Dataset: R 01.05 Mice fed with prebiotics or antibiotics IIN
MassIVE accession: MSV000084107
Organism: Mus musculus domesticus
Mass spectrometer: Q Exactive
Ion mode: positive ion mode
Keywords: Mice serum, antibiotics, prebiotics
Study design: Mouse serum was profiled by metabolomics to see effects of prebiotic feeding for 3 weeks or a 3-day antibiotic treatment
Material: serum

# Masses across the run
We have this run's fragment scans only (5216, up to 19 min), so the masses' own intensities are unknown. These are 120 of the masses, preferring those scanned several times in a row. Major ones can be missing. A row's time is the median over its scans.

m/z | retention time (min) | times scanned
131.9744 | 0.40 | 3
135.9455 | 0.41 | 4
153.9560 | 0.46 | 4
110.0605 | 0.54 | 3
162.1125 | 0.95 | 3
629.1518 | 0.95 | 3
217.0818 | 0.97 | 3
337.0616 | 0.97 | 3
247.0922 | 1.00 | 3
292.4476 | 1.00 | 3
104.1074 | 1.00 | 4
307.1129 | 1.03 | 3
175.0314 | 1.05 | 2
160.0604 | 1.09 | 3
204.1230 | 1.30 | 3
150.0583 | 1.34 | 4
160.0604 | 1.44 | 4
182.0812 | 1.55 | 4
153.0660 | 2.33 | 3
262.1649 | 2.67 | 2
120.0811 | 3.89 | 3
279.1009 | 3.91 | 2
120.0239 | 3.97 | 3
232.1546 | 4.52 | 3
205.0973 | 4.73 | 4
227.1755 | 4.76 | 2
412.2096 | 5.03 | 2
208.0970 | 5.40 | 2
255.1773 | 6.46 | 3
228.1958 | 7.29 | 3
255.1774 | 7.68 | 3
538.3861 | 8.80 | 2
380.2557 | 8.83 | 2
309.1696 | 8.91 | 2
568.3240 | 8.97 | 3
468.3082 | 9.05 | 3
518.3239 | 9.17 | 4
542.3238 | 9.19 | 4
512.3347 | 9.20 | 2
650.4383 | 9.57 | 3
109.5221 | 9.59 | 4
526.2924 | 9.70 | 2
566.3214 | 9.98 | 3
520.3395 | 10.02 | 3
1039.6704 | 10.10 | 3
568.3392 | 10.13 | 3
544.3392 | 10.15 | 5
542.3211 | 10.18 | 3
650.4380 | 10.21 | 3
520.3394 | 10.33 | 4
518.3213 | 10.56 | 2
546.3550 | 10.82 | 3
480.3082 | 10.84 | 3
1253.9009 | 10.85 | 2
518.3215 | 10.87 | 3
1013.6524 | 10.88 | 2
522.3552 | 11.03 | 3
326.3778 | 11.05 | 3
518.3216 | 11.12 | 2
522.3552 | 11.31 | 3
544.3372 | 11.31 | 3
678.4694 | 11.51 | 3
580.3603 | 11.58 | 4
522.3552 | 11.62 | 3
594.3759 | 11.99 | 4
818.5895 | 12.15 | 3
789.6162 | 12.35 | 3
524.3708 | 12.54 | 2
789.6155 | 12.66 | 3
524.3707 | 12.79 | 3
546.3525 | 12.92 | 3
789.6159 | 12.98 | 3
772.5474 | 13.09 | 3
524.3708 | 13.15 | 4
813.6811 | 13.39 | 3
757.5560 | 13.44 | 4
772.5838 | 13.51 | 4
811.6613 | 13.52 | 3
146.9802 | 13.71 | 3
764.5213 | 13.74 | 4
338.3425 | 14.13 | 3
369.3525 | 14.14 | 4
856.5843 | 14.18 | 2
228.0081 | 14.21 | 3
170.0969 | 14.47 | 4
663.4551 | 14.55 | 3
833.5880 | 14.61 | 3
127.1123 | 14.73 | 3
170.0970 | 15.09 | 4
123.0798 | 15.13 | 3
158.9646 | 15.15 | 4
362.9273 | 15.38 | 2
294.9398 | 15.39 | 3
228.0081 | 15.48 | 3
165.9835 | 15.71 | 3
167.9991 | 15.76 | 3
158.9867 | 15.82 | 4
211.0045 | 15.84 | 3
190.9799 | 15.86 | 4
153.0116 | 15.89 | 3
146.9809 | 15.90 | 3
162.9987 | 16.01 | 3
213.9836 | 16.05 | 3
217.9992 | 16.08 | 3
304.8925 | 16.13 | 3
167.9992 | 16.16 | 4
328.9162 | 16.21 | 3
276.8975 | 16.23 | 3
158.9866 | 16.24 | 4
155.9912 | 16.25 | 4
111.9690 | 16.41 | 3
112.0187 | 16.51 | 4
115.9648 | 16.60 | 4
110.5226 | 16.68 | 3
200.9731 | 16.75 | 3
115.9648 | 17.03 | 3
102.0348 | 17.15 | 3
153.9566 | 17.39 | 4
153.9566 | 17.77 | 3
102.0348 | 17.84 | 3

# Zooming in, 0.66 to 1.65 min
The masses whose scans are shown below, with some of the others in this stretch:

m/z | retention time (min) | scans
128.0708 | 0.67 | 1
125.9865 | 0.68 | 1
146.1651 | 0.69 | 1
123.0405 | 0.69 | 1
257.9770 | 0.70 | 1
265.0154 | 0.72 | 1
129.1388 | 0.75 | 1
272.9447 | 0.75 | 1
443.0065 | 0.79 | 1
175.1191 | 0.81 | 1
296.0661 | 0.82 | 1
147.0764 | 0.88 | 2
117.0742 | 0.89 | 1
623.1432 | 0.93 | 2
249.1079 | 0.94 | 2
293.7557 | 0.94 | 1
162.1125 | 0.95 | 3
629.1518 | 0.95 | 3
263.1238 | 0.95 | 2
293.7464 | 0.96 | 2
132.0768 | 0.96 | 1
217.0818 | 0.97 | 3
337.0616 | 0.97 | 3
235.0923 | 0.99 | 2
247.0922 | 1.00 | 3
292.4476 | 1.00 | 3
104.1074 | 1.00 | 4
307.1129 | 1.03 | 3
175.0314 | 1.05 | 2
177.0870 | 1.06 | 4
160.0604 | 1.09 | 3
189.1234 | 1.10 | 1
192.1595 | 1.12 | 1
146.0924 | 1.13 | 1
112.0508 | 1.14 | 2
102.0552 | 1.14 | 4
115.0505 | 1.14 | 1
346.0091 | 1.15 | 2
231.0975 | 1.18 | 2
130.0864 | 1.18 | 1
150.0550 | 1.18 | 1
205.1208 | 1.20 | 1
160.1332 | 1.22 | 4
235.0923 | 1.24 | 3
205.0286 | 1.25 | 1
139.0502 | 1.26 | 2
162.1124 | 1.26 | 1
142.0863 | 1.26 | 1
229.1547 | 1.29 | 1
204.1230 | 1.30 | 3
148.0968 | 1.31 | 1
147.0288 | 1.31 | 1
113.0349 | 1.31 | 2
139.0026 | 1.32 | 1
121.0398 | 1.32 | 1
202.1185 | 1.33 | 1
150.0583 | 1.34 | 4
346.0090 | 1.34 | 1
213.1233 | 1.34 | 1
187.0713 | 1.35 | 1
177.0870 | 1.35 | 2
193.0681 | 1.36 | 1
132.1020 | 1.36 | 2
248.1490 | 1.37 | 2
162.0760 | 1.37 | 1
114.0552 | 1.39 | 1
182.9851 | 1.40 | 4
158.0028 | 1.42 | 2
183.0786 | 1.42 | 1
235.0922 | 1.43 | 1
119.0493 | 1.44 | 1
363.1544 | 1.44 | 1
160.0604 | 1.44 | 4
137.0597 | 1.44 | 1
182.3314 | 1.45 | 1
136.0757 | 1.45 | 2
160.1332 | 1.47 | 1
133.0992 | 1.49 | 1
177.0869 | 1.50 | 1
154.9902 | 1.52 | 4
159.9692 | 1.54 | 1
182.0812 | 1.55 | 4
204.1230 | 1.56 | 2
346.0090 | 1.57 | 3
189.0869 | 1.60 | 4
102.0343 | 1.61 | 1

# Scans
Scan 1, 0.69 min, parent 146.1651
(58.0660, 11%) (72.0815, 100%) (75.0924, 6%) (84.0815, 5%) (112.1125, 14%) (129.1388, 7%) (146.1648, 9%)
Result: [M+H]+ of spermidine (C7H19N3); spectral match. NCCCCNCCCN.
Peak formulas, by exact mass:
  58.0660 C3H8N+ (loss of C4H12N2)
  72.0815 C4H10N+ from *CCCCN
  75.0924 C3H11N2+ (loss of C4H9N)
  129.1388 C7H17N2+ (loss of NH3)
  146.1648 precursor

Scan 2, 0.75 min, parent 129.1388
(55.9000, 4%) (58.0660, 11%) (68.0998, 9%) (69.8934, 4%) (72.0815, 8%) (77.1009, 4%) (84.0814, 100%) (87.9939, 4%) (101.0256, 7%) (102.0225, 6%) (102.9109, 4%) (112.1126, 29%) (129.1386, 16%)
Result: Appears at about the same time as scan 1, and the two masses fit one molecule, C7H19N3, as [M+H]+ there and [M+H-NH3]+ here. The ion is then C7H17N2+.
Candidates for C7H16N2 [M+H]+, with the chance of each:
  3-pyrrolidin-1-ylpropan-1-amine, NCCCN1CCCC1: 33%
  something else: 67%
Peak formulas, by exact mass:
  58.0660 C3H8N+ (loss of C4H9N)
  72.0815 C4H10N+ (loss of C3H7N)
  84.0814 C5H10N+ (loss of C2H7N)
  112.1126 C7H14N+ (loss of NH3)
  129.1386 precursor

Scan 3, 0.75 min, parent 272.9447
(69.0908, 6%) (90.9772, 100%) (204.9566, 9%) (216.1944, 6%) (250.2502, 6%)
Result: Likely inorganic or metal-containing ion. (p = 0.65)

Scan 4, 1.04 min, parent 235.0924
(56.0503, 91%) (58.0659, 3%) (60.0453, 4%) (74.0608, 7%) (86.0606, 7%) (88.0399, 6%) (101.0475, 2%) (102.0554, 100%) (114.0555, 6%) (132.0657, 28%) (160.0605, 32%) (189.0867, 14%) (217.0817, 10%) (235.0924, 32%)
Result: [M+H]+ of C8H14N2O6, probably Ethylenediaminetriacetic acid, O=C(O)CNCCN(CC(=O)O)CC(=O)O. (p = 0.71).
Candidates for C8H14N2O6 [M+H]+, with the chance of each:
  Ethylenediaminetriacetic acid, O=C(O)CNCCN(CC(=O)O)CC(=O)O: 71%
  something else: 29%
Peak formulas, by exact mass:
  56.0503 C3H6N+
  74.0608 C3H8NO+
  86.0606 C4H8NO+
  88.0399 C3H6NO2+
  102.0554 C4H8NO2+ from *CCNCC(=O)O
  114.0555 C5H8NO2+
  132.0657 C5H10NO3+
  160.0605 C6H10NO4+ from *CCN(CC(=O)O)CC(=O)O
  235.0924 precursor

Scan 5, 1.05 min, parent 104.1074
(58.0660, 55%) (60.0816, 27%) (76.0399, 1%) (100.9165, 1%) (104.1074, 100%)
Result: Ion formula C5H14NO+; adduct and structure open. (p = 0.93). Likely class: Organonitrogen compounds. A better scan would help confirm this.
Peak formulas, by exact mass:
  58.0660 C3H8N+ (loss of C2H6O)
  60.0816 C3H10N+ (loss of C2H4O)
  104.1074 precursor

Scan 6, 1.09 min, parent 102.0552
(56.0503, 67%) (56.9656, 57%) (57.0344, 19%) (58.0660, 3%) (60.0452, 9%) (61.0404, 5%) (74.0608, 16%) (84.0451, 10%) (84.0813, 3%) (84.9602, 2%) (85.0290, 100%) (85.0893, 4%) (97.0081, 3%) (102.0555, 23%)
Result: Likely formula C4H7NO2 ([M+H]+, ion C4H8NO2+). (p = 0.72).
Candidates for C4H7NO2 [M+H]+, with the chance of each:
  Acetoacetamide, CC(=O)CC(N)=O: 13%
  something else: 87%
Peak formulas, by exact mass:
  56.0503 C3H6N+ (loss of CH2O2)
  57.0344 C3H5O+ (loss of CH3NO)
  60.0452 C2H6NO+ (loss of C2H2O)
  74.0608 C3H8NO+ (loss of CO)
  84.0451 C4H6NO+ (loss of H2O)
  85.0290 C4H5O2+ (loss of NH3)
  102.0555 precursor

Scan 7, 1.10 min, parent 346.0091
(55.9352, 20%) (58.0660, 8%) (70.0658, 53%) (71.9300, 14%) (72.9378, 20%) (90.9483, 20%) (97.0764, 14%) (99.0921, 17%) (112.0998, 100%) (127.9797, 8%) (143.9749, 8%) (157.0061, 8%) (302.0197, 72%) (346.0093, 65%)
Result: Probably not a sample metabolite as such: iron adduct ion, FeC10H14N2O8+. (p = 0.67)

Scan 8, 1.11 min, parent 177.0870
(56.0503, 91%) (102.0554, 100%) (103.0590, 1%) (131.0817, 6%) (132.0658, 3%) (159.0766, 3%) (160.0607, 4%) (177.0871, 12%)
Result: [M+H]+ of C6H12N2O4, probably Ethylenediaminediacetic acid, O=C(O)CNCCNCC(=O)O. (p = 0.72).
Candidates for C6H12N2O4 [M+H]+, with the chance of each:
  Ethylenediaminediacetic acid, O=C(O)CNCCNCC(=O)O: 72%
  2-[2-aminoethyl(carboxymethyl)amino]acetic acid, NCCN(CC(=O)O)CC(=O)O: 11%
  something else: 17%
Peak formulas, by exact mass:
  56.0503 C3H6N+
  102.0554 C4H8NO2+ from *CCNCC(=O)O
  131.0817 C5H11N2O2+ (loss of CH2O2)
  160.0607 C6H10NO4+ (loss of NH3)
  177.0871 precursor

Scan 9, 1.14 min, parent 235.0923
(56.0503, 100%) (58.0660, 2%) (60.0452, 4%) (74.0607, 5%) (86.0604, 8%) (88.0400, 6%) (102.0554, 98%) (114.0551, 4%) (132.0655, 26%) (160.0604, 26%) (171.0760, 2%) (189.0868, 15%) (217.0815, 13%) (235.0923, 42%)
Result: [M+H]+ of C8H14N2O6, probably Ethylenediaminetriacetic acid, O=C(O)CNCCN(CC(=O)O)CC(=O)O. (p = 0.71).
Candidates for C8H14N2O6 [M+H]+, with the chance of each:
  Ethylenediaminetriacetic acid, O=C(O)CNCCN(CC(=O)O)CC(=O)O: 71%
  something else: 29%
Peak formulas, by exact mass:
  56.0503 C3H6N+
  74.0607 C3H8NO+
  86.0604 C4H8NO+
  88.0400 C3H6NO2+
  102.0554 C4H8NO2+ from *CCNCC(=O)O
  114.0551 C5H8NO2+
  132.0655 C5H10NO3+
  160.0604 C6H10NO4+ from *CCN(CC(=O)O)CC(=O)O
  189.0868 C7H13N2O4+ (loss of CH2O2)
  235.0923 precursor

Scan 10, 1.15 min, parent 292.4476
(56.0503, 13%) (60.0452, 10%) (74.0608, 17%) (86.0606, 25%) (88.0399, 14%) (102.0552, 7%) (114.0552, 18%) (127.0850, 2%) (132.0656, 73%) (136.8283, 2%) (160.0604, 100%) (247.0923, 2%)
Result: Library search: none. Formula: undetermined. Low-mass fragments fit 88.0399 C3H6NO2+, 86.0606 C4H8NO+, 74.0608 C3H8NO+, 60.0452 C2H6NO+, 56.0503 C3H6N+.

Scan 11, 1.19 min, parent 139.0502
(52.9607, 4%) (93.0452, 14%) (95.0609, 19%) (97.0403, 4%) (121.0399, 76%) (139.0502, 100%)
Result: [M+H]+ of C6H6N2O2, probably Urocanic acid, O=C(O)C=Cc1cnc[nH]1. (p = 0.81).
Candidates for C6H6N2O2 [M+H]+, with the chance of each:
  Urocanic acid, O=C(O)C=Cc1cnc[nH]1: 81%
  something else: 19%
Peak formulas, by exact mass:
  93.0452 C5H5N2+ (loss of CH2O2)
  95.0609 C5H7N2+ (loss of CO2)
  97.0403 C4H5N2O+ (loss of C2H2O)
  121.0399 C6H5N2O+ (loss of H2O)
  139.0502 precursor

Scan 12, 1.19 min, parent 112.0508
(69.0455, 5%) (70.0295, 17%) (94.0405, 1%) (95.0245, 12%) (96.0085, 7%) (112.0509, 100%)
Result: [M+H]+ of C4H5N3O, probably Isocytosine, Nc1nc(=O)cc[nH]1. (p = 0.71).
Candidates for C4H5N3O [M+H]+, with the chance of each:
  Isocytosine, Nc1nc(=O)cc[nH]1: 71%
  4-amino-5H-pyrimidin-2-one, NC1=NC(=O)N=CC1: 8%
  something else: 21%
Peak formulas, by exact mass:
  69.0455 C3H5N2+ (loss of HNCO)
  70.0295 C3H4NO+ (loss of CH2N2)
  94.0405 C4H4N3+ (loss of H2O)
  95.0245 C4H3N2O+ (loss of NH3)
  112.0509 precursor

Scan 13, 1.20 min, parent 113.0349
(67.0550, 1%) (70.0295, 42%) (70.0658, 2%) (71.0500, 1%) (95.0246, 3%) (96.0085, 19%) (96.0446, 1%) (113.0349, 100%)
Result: [M+H]+ of C4H4N2O2, probably Uracil, O=c1cc[nH]c(=O)[nH]1. (p = 0.81). Likely class: Diazines.
Candidates for C4H4N2O2 [M+H]+, with the chance of each:
  Uracil, O=c1cc[nH]c(=O)[nH]1: 81%
  something else: 19%
Peak formulas, by exact mass:
  70.0295 C3H4NO+ (loss of HNCO)
  95.0246 C4H3N2O+ (loss of H2O)
  96.0085 C4H2NO2+ (loss of NH3)
  113.0349 precursor

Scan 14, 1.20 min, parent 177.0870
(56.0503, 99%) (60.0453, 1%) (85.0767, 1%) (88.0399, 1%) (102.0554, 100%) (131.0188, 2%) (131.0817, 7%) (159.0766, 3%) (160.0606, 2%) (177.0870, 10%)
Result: [M+H]+ of C6H12N2O4, probably Ethylenediaminediacetic acid, O=C(O)CNCCNCC(=O)O. (p = 0.71).
Candidates for C6H12N2O4 [M+H]+, with the chance of each:
  Ethylenediaminediacetic acid, O=C(O)CNCCNCC(=O)O: 71%
  2-[2-aminoethyl(carboxymethyl)amino]acetic acid, NCCN(CC(=O)O)CC(=O)O: 11%
  something else: 18%
Peak formulas, by exact mass:
  56.0503 C3H6N+
  102.0554 C4H8NO2+ from *CCNCC(=O)O
  131.0817 C5H11N2O2+ (loss of CH2O2)
  177.0870 precursor

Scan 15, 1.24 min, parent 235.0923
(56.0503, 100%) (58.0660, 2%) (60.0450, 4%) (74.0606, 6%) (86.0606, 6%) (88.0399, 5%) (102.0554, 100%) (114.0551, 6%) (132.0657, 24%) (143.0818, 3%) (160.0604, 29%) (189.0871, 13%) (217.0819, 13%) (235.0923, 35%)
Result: [M+H]+ of C8H14N2O6, probably Ethylenediaminetriacetic acid, O=C(O)CNCCN(CC(=O)O)CC(=O)O. (p = 0.71).
Candidates for C8H14N2O6 [M+H]+, with the chance of each:
  Ethylenediaminetriacetic acid, O=C(O)CNCCN(CC(=O)O)CC(=O)O: 71%
  something else: 29%
Peak formulas, by exact mass:
  56.0503 C3H6N+
  60.0450 C2H6NO+
  74.0606 C3H8NO+
  86.0606 C4H8NO+
  88.0399 C3H6NO2+
  102.0554 C4H8NO2+ from *CCNCC(=O)O
  114.0551 C5H8NO2+
  132.0657 C5H10NO3+
  160.0604 C6H10NO4+ from *CCN(CC(=O)O)CC(=O)O
  189.0871 C7H13N2O4+ (loss of CH2O2)
  217.0819 C8H13N2O5+ (loss of H2O)
  235.0923 precursor

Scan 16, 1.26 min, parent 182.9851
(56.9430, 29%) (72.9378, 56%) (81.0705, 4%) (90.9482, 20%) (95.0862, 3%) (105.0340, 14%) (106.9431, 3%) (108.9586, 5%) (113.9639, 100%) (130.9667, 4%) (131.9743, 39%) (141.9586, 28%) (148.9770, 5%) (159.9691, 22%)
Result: Likely inorganic or metal-containing ion. (p = 0.80)

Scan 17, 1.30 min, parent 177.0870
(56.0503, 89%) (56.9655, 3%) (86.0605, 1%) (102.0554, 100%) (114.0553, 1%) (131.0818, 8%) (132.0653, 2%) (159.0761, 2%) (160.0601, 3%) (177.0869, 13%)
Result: [M+H]+ of C6H12N2O4, probably Ethylenediaminediacetic acid, O=C(O)CNCCNCC(=O)O. (p = 0.72). Likely class: Carboxylic acids and derivatives.
Candidates for C6H12N2O4 [M+H]+, with the chance of each:
  Ethylenediaminediacetic acid, O=C(O)CNCCNCC(=O)O: 72%
  2-[2-aminoethyl(carboxymethyl)amino]acetic acid, NCCN(CC(=O)O)CC(=O)O: 11%
  something else: 17%
Peak formulas, by exact mass:
  56.0503 C3H6N+
  102.0554 C4H8NO2+ from *CCNCC(=O)O
  131.0818 C5H11N2O2+ (loss of CH2O2)
  177.0869 precursor

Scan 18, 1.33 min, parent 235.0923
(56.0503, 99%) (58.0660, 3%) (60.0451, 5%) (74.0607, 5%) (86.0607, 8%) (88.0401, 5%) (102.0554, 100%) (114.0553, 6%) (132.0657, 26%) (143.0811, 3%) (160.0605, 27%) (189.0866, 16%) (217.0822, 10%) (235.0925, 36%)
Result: [M+H]+ of C8H14N2O6, probably Ethylenediaminetriacetic acid, O=C(O)CNCCN(CC(=O)O)CC(=O)O. (p = 0.71).
Candidates for C8H14N2O6 [M+H]+, with the chance of each:
  Ethylenediaminetriacetic acid, O=C(O)CNCCN(CC(=O)O)CC(=O)O: 71%
  something else: 29%
Peak formulas, by exact mass:
  56.0503 C3H6N+
  60.0451 C2H6NO+
  74.0607 C3H8NO+
  86.0607 C4H8NO+
  88.0401 C3H6NO2+
  102.0554 C4H8NO2+ from *CCNCC(=O)O
  114.0553 C5H8NO2+
  132.0657 C5H10NO3+
  160.0605 C6H10NO4+ from *CCN(CC(=O)O)CC(=O)O
  217.0822 C8H13N2O5+ (loss of H2O)
  235.0925 precursor

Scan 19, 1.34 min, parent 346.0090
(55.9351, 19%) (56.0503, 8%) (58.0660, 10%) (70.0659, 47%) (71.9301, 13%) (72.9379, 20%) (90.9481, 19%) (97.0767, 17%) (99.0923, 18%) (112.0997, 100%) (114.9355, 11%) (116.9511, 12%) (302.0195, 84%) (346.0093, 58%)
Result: Probably not a sample metabolite as such: iron adduct ion, FeC10H14N2O8+. (p = 0.67)

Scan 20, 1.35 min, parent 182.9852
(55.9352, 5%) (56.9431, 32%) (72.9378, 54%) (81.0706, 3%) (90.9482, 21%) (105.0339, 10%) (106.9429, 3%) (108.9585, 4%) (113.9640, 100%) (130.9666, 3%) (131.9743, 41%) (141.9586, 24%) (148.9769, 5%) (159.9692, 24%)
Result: Likely inorganic or metal-containing ion. (p = 0.80)

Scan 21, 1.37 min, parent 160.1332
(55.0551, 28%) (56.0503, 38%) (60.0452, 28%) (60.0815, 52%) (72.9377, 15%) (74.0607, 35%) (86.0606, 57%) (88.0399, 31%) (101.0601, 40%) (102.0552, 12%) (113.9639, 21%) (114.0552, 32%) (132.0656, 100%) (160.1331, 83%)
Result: Ion formula C8H18NO2+; adduct and structure open. (p = 0.97).
Peak formulas, by exact mass:
  55.0551 C4H7+
  56.0503 C3H6N+
  60.0452 C2H6NO+
  60.0815 C3H10N+
  74.0607 C3H8NO+ (loss of C5H10O)
  86.0606 C4H8NO+ (loss of C4H10O)
  88.0399 C3H6NO2+ (loss of C5H12)
  101.0601 C5H9O2+ (loss of C3H9N)
  102.0552 C4H8NO2+ (loss of C4H10)
  160.1331 precursor

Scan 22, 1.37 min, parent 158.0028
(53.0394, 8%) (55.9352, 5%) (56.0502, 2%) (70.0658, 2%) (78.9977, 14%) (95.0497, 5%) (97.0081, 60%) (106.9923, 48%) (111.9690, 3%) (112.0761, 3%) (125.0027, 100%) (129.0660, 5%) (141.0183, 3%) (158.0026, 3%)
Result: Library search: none. Formula: undetermined. Low-mass fragments fit 53.0394 C4H5+.

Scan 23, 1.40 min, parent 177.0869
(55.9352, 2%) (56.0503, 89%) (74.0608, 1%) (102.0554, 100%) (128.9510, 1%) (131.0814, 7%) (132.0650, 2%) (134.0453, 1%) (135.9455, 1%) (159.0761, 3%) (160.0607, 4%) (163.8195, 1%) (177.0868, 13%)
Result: [M+H]+ of C6H12N2O4, probably Ethylenediaminediacetic acid, O=C(O)CNCCNCC(=O)O. (p = 0.71). Likely class: Carboxylic acids and derivatives.
Candidates for C6H12N2O4 [M+H]+, with the chance of each:
  Ethylenediaminediacetic acid, O=C(O)CNCCNCC(=O)O: 71%
  2-[2-aminoethyl(carboxymethyl)amino]acetic acid, NCCN(CC(=O)O)CC(=O)O: 11%
  something else: 18%
Peak formulas, by exact mass:
  56.0503 C3H6N+
  102.0554 C4H8NO2+ from *CCNCC(=O)O
  131.0814 C5H11N2O2+ (loss of CH2O2)
  160.0607 C6H10NO4+ (loss of NH3)
  177.0868 precursor

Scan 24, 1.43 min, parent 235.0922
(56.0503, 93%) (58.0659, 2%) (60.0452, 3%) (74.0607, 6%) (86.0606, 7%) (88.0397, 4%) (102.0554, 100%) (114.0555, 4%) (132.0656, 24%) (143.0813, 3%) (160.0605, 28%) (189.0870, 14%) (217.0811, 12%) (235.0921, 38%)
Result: [M+H]+ of C8H14N2O6, probably Ethylenediaminetriacetic acid, O=C(O)CNCCN(CC(=O)O)CC(=O)O. (p = 0.71).
Candidates for C8H14N2O6 [M+H]+, with the chance of each:
  Ethylenediaminetriacetic acid, O=C(O)CNCCN(CC(=O)O)CC(=O)O: 71%
  something else: 29%
Peak formulas, by exact mass:
  56.0503 C3H6N+
  74.0607 C3H8NO+
  86.0606 C4H8NO+
  102.0554 C4H8NO2+ from *CCNCC(=O)O
  114.0555 C5H8NO2+
  132.0656 C5H10NO3+
  160.0605 C6H10NO4+ from *CCN(CC(=O)O)CC(=O)O
  189.0870 C7H13N2O4+ (loss of CH2O2)
  235.0921 precursor

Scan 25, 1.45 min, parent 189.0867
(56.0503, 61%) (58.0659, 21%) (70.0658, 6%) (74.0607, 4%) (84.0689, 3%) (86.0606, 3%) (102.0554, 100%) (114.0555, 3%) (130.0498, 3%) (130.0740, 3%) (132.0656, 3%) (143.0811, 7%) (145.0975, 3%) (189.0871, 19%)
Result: Tentatively 2-[3-(carboxymethyl)imidazolidin-1-yl]acetic acid, O=C(O)CN1CCN(CC(=O)O)C1 (C7H12N2O4, [M+H]+). (p = 0.63).
Candidates for C7H12N2O4 [M+H]+, with the chance of each:
  2-[3-(carboxymethyl)imidazolidin-1-yl]acetic acid, O=C(O)CN1CCN(CC(=O)O)C1: 63%
  something else: 37%
Peak formulas, by exact mass:
  56.0503 C3H6N+
  58.0659 C3H8N+
  70.0658 C4H8N+
  102.0554 C4H8NO2+ (loss of C3H5NO2)
  143.0811 C6H11N2O2+ (loss of CH2O2)
  189.0871 precursor

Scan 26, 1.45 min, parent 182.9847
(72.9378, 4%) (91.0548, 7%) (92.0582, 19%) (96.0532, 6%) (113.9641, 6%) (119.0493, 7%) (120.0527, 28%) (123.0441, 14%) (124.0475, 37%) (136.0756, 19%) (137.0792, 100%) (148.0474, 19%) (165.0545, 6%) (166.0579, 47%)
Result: Likely inorganic or metal-containing ion. A better scan would help confirm this. (p = 0.74)

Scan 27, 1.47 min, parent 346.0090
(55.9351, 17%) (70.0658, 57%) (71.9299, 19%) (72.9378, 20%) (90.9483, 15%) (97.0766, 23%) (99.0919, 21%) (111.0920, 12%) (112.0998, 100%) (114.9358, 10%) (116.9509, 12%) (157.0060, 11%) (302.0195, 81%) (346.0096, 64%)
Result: Probably not a sample metabolite as such: iron adduct ion, FeC10H14N2O8+. (p = 0.67)

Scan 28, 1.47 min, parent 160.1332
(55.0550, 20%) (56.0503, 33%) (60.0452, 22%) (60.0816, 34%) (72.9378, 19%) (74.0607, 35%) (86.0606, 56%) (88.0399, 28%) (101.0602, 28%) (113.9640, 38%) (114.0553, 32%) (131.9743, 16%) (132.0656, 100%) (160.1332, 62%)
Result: Ion formula C8H18NO2+; adduct and structure open. (p = 0.97).
Peak formulas, by exact mass:
  55.0550 C4H7+
  56.0503 C3H6N+
  60.0452 C2H6NO+
  60.0816 C3H10N+
  74.0607 C3H8NO+ (loss of C5H10O)
  86.0606 C4H8NO+ (loss of C4H10O)
  88.0399 C3H6NO2+ (loss of C5H12)
  101.0602 C5H9O2+ (loss of C3H9N)
  160.1332 precursor

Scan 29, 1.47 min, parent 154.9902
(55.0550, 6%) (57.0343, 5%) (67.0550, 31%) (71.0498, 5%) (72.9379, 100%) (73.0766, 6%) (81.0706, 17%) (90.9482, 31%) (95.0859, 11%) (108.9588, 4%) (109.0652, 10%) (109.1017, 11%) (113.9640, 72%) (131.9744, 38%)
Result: Probably not a sample metabolite as such: iron adduct ion, FeC4H7N2O+. (p = 0.95)

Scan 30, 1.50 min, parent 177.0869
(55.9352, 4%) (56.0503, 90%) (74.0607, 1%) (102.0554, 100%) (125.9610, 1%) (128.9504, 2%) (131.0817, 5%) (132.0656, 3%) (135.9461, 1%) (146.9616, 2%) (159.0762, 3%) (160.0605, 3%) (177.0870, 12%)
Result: [M+H]+ of C6H12N2O4, probably Ethylenediaminediacetic acid, O=C(O)CNCCNCC(=O)O. (p = 0.71).
Candidates for C6H12N2O4 [M+H]+, with the chance of each:
  Ethylenediaminediacetic acid, O=C(O)CNCCNCC(=O)O: 71%
  2-[2-aminoethyl(carboxymethyl)amino]acetic acid, NCCN(CC(=O)O)CC(=O)O: 11%
  something else: 18%
Peak formulas, by exact mass:
  56.0503 C3H6N+
  102.0554 C4H8NO2+ from *CCNCC(=O)O
  131.0817 C5H11N2O2+ (loss of CH2O2)
  177.0870 precursor

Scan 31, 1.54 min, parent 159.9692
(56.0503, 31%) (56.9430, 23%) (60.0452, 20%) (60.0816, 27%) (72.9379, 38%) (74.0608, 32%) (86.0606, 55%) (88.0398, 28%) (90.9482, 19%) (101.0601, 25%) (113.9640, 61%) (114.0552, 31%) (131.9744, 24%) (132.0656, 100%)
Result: Likely inorganic or metal-containing ion. (p = 0.80)

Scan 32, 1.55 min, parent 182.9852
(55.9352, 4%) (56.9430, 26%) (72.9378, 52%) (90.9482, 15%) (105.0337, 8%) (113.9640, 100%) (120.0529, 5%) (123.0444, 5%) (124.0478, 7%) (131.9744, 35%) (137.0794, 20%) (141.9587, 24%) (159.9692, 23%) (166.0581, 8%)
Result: Likely inorganic or metal-containing ion. (p = 0.80)

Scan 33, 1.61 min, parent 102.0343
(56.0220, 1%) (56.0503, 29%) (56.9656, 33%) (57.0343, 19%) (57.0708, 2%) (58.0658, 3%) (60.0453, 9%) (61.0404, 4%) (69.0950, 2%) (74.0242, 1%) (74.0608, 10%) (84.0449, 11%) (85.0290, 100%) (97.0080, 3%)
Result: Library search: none. Formula: undetermined.

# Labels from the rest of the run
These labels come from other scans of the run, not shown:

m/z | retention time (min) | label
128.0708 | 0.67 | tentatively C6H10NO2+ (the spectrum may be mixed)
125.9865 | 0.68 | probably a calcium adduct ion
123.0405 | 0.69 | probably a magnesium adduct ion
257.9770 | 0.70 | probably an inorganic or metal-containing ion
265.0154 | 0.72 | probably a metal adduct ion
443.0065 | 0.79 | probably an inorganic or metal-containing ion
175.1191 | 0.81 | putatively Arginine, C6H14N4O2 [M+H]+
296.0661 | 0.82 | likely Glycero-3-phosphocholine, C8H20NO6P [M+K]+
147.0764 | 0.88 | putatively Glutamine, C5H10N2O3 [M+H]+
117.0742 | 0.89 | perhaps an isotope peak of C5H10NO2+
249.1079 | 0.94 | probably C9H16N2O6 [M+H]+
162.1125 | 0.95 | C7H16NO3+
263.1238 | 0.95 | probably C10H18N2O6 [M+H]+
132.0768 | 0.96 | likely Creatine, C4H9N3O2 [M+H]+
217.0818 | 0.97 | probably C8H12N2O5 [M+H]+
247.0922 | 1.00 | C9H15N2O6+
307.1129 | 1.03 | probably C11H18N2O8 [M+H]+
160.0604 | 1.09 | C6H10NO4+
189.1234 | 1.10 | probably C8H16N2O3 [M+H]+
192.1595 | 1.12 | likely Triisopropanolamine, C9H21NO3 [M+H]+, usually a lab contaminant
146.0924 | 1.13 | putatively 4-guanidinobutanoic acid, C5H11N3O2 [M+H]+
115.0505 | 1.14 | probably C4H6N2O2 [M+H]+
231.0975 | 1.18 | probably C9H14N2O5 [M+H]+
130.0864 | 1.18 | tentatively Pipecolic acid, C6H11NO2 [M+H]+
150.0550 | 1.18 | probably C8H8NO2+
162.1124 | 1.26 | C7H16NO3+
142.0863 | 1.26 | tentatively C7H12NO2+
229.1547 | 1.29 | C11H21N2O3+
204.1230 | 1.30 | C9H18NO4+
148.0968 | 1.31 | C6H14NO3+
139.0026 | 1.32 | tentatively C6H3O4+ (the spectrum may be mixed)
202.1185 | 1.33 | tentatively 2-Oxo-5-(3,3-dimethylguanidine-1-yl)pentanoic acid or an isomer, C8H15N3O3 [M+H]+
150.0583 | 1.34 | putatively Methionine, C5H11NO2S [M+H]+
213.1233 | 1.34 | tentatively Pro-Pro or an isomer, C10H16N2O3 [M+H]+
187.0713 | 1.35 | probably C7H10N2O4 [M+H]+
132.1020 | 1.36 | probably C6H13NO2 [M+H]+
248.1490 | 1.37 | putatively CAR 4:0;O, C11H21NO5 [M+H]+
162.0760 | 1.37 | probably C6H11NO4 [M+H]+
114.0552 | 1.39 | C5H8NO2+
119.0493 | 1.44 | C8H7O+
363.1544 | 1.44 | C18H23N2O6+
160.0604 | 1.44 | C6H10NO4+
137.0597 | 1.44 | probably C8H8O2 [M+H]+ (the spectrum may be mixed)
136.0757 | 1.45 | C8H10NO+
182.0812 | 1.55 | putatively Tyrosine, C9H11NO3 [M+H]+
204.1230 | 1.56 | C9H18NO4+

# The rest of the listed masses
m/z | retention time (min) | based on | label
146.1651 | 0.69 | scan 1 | putatively spermidine, C7H19N3 [M+H]+
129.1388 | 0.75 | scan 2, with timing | probably [M+H-NH3]+ of the molecule that gives 146.1651 (putatively spermidine)
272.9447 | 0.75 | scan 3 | probably an inorganic or metal-containing ion
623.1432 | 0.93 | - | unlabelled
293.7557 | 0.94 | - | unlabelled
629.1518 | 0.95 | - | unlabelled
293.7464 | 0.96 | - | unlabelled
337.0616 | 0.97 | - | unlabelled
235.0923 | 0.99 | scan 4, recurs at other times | likely Ethylenediaminetriacetic acid, C8H14N2O6 [M+H]+ (perhaps background, or a peak's tail)
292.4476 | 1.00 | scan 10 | unlabelled
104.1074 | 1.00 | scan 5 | probably C5H14NO+
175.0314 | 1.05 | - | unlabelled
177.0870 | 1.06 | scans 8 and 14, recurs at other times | likely Ethylenediaminediacetic acid, C6H12N2O4 [M+H]+ (perhaps background, or a peak's tail)
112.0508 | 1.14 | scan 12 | likely Isocytosine, C4H5N3O [M+H]+
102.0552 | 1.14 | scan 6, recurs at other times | probably C4H7NO2 [M+H]+ (perhaps background, or a peak's tail)
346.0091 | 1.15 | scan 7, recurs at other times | probably an iron adduct ion (perhaps background, or a peak's tail)
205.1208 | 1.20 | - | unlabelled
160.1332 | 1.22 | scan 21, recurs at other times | C8H18NO2+ (perhaps background, or a peak's tail)
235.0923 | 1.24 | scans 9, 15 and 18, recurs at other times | likely Ethylenediaminetriacetic acid, C8H14N2O6 [M+H]+ (perhaps background, or a peak's tail)
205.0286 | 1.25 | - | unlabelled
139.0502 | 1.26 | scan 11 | likely Urocanic acid, C6H6N2O2 [M+H]+
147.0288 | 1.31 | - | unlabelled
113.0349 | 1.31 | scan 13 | likely Uracil, C4H4N2O2 [M+H]+
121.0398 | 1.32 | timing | probably [M+H-H2O]+ of the molecule that gives 139.0502 (likely Urocanic acid)
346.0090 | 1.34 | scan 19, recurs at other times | probably an iron adduct ion (perhaps background, or a peak's tail)
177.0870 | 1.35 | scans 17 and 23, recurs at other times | likely Ethylenediaminediacetic acid, C6H12N2O4 [M+H]+ (perhaps background, or a peak's tail)
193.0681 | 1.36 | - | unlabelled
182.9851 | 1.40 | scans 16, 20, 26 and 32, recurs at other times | probably an inorganic or metal-containing ion (perhaps background, or a peak's tail)
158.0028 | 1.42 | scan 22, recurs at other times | unlabelled (perhaps background, or a peak's tail)
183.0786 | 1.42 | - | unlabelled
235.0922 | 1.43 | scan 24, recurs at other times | likely Ethylenediaminetriacetic acid, C8H14N2O6 [M+H]+ (perhaps background, or a peak's tail)
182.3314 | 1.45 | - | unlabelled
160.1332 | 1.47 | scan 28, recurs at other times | C8H18NO2+ (perhaps background, or a peak's tail)
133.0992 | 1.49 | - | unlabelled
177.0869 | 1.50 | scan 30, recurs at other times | likely Ethylenediaminediacetic acid, C6H12N2O4 [M+H]+ (perhaps background, or a peak's tail)
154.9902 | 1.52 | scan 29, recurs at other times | probably an iron adduct ion (perhaps background, or a peak's tail)
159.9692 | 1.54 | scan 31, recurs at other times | probably an inorganic or metal-containing ion (perhaps background, or a peak's tail)
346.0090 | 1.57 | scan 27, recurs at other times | probably an iron adduct ion (perhaps background, or a peak's tail)
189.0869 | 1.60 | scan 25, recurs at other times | tentatively 2-[3-(carboxymethyl)imidazolidin-1-yl]acetic acid, C7H12N2O4 [M+H]+ (perhaps background, or a peak's tail)
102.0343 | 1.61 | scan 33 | unlabelled

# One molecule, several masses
- At 0.69 min, 2 masses probably come from one molecule, putatively spermidine (C7H19N3): 146.1651 [M+H]+ and 129.1388 [M+H-NH3]+.
- At 1.26 min, 2 masses probably come from one molecule, likely Urocanic acid (C6H6N2O2): 139.0502 [M+H]+ and 121.0398 [M+H-H2O]+.